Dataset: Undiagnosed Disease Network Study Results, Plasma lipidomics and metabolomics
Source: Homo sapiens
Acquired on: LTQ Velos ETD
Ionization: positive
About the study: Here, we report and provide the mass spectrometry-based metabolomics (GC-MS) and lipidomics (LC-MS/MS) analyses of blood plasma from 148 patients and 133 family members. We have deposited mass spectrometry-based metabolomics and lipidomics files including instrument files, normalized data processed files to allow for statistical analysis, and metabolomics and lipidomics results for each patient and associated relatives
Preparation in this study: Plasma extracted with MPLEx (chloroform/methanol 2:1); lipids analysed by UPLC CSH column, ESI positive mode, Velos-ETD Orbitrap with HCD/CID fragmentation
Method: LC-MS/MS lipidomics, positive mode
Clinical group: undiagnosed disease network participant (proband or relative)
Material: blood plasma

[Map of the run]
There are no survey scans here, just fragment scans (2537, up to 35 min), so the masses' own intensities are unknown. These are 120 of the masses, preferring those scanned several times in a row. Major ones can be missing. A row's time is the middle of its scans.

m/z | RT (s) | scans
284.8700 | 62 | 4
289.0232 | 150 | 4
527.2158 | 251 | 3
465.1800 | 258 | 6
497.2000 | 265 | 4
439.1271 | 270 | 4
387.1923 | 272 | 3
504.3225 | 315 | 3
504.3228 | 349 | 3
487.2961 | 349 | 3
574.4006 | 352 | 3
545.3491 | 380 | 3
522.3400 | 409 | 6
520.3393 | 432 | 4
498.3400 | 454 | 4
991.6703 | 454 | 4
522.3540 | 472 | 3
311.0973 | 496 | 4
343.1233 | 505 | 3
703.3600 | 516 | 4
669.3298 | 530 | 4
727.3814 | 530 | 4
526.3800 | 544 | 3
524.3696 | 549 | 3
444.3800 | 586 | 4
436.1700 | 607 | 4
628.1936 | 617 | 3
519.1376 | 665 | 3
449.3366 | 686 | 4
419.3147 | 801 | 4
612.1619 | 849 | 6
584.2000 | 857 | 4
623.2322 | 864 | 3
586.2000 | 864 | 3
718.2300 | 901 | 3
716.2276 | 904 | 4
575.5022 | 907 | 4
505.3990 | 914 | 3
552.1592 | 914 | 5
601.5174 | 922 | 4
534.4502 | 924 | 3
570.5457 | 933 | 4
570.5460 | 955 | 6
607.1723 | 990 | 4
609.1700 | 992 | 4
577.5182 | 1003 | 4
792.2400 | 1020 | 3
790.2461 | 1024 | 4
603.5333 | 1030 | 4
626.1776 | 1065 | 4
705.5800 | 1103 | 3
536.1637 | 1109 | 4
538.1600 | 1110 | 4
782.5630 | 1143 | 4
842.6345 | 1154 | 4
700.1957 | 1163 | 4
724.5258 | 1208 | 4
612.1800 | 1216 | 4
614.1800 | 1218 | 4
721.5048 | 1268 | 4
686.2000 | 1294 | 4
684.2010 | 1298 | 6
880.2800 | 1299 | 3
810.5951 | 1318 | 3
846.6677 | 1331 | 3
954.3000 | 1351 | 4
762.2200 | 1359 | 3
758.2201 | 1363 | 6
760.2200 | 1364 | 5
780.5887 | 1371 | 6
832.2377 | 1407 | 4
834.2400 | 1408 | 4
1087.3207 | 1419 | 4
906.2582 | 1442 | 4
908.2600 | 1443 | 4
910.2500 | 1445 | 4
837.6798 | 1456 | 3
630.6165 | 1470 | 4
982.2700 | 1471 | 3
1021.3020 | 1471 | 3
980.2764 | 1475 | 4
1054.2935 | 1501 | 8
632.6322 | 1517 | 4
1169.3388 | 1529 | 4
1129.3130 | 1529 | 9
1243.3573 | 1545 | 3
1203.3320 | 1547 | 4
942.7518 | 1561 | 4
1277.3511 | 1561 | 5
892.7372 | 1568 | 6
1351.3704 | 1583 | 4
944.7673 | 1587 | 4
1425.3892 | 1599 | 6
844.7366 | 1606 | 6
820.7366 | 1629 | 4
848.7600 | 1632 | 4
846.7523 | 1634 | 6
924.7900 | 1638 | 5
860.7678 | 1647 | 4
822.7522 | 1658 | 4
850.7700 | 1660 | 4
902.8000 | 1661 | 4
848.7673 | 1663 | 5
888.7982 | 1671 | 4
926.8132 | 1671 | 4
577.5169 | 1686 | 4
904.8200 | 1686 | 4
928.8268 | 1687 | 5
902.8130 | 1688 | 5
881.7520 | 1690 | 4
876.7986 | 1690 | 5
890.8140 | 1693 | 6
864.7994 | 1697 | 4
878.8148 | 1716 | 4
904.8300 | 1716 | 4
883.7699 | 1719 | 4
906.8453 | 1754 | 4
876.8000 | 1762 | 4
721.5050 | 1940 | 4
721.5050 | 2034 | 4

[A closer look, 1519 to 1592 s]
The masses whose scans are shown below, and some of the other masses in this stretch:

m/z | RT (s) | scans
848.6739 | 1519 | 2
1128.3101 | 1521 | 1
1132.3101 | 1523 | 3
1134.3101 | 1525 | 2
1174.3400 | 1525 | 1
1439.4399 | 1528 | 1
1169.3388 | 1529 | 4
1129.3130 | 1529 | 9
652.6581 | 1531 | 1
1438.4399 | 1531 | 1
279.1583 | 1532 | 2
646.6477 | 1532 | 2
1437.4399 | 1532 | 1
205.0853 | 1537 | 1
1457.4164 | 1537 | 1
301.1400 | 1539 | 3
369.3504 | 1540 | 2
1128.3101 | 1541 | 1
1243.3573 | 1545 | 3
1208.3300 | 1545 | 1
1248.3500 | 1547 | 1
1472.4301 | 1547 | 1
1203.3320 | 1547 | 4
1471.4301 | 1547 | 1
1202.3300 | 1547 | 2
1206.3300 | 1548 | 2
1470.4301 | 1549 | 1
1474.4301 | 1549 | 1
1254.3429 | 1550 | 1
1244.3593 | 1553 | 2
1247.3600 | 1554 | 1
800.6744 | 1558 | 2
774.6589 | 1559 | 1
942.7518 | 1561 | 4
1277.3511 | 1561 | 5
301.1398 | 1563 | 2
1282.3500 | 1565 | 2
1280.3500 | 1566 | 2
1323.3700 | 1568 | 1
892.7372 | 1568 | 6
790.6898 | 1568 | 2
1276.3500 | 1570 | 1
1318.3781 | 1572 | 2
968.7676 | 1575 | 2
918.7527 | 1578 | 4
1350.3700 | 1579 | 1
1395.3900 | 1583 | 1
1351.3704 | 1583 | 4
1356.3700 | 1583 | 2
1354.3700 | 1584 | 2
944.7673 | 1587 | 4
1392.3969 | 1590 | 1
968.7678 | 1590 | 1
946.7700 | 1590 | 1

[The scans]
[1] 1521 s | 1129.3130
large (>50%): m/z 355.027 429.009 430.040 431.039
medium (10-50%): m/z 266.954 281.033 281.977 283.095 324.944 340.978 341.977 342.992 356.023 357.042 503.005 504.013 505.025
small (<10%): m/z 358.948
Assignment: Likely siloxane background ion. This scan alone may not settle the call.

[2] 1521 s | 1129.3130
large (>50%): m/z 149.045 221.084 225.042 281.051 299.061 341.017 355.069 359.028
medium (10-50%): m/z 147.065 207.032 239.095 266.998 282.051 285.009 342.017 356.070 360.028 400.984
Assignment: Low-mass fragments fit 149.045 C5H9O5+, 147.065 C6H11O4+. Formula: undetermined. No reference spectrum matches.

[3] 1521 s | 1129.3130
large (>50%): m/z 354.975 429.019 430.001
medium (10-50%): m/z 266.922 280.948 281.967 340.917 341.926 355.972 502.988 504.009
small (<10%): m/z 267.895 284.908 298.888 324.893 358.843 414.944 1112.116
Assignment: Likely siloxane background ion. This scan alone may not settle the call.

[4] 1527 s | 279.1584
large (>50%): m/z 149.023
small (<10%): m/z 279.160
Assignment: C16H23O4+; most likely C16H22O4 as [M+H]+. No structure assigned. Likely class: Benzene and substituted derivatives.
Peaks:
149.023: C8H5O3+
279.160: C16H23O4+ (precursor)
Ranked candidates for C16H22O4 [M+H]+:
27% Dibutyl phthalate, CCCCOC(=O)c1ccccc1C(=O)OCCCC
7% Diisobutyl phthalate, CC(C)COC(=O)c1ccccc1C(=O)OCC(C)C
7% Octyl hydrogen phthalate, CCCCCCCCOC(=O)c1ccccc1C(=O)O
59% none of these

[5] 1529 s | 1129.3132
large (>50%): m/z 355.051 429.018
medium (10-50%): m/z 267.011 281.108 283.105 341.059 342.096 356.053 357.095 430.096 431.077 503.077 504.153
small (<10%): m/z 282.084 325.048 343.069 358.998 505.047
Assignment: Likely siloxane background ion. This scan alone may not settle the call.

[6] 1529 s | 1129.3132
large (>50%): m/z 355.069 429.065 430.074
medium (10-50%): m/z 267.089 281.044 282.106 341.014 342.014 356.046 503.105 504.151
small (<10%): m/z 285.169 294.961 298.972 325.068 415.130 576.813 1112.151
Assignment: Likely siloxane background ion. This scan alone may not settle the call.

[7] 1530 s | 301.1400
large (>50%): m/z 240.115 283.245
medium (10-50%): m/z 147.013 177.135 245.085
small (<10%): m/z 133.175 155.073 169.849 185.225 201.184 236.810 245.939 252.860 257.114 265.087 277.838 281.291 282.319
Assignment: Ion formula probably C16H22NaO4+. This scan alone may not settle the call.

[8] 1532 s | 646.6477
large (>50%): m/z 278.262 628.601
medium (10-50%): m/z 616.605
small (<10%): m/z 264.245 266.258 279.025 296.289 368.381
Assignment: Ion formula C43H84NO2+; adduct and structure open. This scan alone may not settle the call.

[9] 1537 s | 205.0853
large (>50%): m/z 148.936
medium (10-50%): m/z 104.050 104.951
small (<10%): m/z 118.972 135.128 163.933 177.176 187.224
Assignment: Ion formula probably C12H13O3+. This scan alone may not settle the call. Much of the strong signal is not assigned to this ion.

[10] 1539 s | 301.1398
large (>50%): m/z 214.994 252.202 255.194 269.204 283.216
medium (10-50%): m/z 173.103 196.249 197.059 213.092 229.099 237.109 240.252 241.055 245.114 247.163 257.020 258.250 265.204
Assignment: Ion formula probably C16H22NaO4+. This scan alone may not settle the call.

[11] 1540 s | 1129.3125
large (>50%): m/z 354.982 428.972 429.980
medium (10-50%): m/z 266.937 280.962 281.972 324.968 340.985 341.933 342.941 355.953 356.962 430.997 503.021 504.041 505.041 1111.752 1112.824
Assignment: Likely siloxane background ion. This scan alone may not settle the call.

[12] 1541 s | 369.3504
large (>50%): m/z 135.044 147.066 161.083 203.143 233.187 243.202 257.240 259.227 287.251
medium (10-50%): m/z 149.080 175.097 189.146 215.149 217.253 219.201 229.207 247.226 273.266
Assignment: Ion formula C27H45+; adduct and structure open. This scan alone may not settle the call. Much of the strong signal is not assigned to this ion.

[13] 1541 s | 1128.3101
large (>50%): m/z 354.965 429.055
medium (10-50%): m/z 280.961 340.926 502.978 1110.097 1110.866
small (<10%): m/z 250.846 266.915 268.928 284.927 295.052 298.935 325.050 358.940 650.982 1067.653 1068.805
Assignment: Likely siloxane background ion. This scan alone may not settle the call.

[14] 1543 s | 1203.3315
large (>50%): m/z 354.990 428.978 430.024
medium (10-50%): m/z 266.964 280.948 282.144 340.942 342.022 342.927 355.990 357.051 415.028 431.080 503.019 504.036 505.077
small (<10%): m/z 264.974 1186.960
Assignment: Likely siloxane background ion. This scan alone may not settle the call.

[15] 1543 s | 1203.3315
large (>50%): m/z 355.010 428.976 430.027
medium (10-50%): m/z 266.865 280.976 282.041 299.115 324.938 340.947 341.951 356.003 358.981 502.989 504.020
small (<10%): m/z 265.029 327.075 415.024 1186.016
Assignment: Likely siloxane background ion. This scan alone may not settle the call.

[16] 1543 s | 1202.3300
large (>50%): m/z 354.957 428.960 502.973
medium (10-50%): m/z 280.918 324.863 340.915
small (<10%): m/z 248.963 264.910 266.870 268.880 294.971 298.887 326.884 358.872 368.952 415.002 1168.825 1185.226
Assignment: Likely siloxane background ion. This scan alone may not settle the call.

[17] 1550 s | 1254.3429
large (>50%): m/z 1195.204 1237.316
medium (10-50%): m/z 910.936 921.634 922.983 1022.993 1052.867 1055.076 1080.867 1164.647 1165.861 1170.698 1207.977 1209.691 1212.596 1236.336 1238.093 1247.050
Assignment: Neutral losses: NH3 to 1237.316, H2O to 1236.336. Formula: undetermined. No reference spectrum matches.

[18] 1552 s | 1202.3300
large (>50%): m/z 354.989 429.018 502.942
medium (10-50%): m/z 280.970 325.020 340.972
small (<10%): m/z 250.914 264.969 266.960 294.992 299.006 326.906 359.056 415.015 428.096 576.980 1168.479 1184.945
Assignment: Likely siloxane background ion. This scan alone may not settle the call.

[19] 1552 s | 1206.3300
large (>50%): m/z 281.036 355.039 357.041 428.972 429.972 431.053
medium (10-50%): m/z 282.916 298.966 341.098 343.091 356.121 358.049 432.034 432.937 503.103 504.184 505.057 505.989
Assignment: Likely siloxane background ion. This scan alone may not settle the call.

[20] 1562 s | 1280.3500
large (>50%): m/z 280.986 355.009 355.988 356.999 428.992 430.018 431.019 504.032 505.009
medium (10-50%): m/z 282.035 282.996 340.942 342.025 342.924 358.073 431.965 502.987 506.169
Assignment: Likely siloxane background ion. This scan alone may not settle the call.

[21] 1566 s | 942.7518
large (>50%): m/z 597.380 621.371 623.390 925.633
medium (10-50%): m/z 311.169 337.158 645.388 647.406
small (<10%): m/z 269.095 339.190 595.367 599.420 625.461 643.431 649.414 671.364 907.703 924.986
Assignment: Ion formula probably C61H100NO6+. Much of the strong signal is not assigned to this ion.

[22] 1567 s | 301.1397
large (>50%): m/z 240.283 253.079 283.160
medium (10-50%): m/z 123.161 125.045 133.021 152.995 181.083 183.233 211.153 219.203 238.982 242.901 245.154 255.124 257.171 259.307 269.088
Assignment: Ion formula probably C16H22NaO4+. This scan alone may not settle the call.

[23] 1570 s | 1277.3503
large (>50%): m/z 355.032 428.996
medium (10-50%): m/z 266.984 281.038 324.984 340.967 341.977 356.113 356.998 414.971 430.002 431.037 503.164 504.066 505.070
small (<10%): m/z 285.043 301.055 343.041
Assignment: Likely siloxane background ion. This scan alone may not settle the call.

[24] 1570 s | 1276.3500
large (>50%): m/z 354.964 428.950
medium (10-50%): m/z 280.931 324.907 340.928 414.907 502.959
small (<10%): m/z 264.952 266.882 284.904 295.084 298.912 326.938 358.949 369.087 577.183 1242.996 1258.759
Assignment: Likely siloxane background ion. This scan alone may not settle the call.

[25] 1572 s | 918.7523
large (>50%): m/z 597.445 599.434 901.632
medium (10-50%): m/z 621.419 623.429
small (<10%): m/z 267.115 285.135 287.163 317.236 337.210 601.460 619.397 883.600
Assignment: Ion formula C59H100NO6+; adduct and structure open. This scan alone may not settle the call.

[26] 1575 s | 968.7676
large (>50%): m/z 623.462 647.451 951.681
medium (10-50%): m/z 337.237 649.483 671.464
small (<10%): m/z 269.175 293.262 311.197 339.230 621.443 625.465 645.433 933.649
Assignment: Ion formula probably C63H102NO6+.

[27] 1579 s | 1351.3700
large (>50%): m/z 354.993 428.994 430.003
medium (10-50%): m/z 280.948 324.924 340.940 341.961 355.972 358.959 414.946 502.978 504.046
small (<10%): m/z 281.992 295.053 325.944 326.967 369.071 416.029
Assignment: Likely siloxane background ion. This scan alone may not settle the call.

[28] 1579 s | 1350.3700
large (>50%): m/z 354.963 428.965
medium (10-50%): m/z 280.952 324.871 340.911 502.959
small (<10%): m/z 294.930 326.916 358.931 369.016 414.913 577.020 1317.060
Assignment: Likely siloxane background ion. This scan alone may not settle the call.

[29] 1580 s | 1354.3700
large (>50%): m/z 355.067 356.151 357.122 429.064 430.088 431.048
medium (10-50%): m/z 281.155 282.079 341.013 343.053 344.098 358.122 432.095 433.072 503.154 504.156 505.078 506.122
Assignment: Likely siloxane background ion. This scan alone may not settle the call.

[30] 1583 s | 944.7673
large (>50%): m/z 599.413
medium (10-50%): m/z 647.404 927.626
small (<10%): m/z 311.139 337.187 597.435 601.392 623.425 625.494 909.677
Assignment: Ion formula probably C61H102NO6+.

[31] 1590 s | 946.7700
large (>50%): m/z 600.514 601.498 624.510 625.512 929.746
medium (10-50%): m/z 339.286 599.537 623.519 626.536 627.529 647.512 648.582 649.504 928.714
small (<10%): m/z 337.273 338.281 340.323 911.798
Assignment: Ion formula probably C61H102NO6+. The selected precursor is its M+2 isotope peak.

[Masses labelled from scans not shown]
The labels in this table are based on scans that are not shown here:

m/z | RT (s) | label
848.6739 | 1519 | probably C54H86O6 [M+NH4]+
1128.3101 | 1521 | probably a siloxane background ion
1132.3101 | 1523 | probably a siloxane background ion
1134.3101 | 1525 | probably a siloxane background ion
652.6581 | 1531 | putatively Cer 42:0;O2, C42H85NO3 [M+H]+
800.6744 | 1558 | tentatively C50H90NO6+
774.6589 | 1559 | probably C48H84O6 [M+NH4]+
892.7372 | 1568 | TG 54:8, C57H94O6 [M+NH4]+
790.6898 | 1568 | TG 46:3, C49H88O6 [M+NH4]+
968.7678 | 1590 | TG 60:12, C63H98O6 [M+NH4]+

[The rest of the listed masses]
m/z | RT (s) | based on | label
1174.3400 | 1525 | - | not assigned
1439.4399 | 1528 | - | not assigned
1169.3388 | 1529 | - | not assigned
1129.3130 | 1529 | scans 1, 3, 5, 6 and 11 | probably a siloxane background ion
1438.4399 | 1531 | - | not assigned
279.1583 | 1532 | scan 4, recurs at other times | probably C16H22O4 [M+H]+ (perhaps background, or a peak's tail)
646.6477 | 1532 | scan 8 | probably C43H84NO2+
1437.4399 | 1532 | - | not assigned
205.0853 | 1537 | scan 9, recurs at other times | tentatively C12H13O3+ (the spectrum may be mixed) (perhaps background, or a peak's tail)
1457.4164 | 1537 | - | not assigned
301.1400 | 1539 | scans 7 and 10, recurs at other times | tentatively C16H22NaO4+ (perhaps background, or a peak's tail)
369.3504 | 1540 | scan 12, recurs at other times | probably C27H45+ (the spectrum may be mixed) (perhaps background, or a peak's tail)
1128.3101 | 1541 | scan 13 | probably a siloxane background ion
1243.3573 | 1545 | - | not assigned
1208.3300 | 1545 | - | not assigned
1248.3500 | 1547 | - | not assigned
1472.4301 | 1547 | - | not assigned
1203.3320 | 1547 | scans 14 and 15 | probably a siloxane background ion
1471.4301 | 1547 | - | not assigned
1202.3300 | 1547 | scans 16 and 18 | probably a siloxane background ion
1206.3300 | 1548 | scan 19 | probably a siloxane background ion
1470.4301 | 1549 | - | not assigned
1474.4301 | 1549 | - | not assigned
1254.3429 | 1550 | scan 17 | not assigned
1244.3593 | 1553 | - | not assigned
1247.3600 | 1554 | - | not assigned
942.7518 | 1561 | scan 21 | tentatively C61H100NO6+ (the spectrum may be mixed)
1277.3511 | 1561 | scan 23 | probably a siloxane background ion
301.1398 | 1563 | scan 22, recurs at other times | tentatively C16H22NaO4+ (perhaps background, or a peak's tail)
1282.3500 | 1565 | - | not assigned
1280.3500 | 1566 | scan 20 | probably a siloxane background ion
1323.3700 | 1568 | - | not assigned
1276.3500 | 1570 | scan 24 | probably a siloxane background ion
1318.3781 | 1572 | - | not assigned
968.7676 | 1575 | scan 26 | tentatively C63H102NO6+
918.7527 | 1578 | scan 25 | probably C59H100NO6+
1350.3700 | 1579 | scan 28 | probably a siloxane background ion
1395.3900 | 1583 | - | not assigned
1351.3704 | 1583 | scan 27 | probably a siloxane background ion
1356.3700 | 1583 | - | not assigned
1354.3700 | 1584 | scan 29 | probably a siloxane background ion
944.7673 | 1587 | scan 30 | tentatively C61H102NO6+
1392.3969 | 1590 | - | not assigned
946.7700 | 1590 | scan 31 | perhaps an isotope peak of C61H102NO6+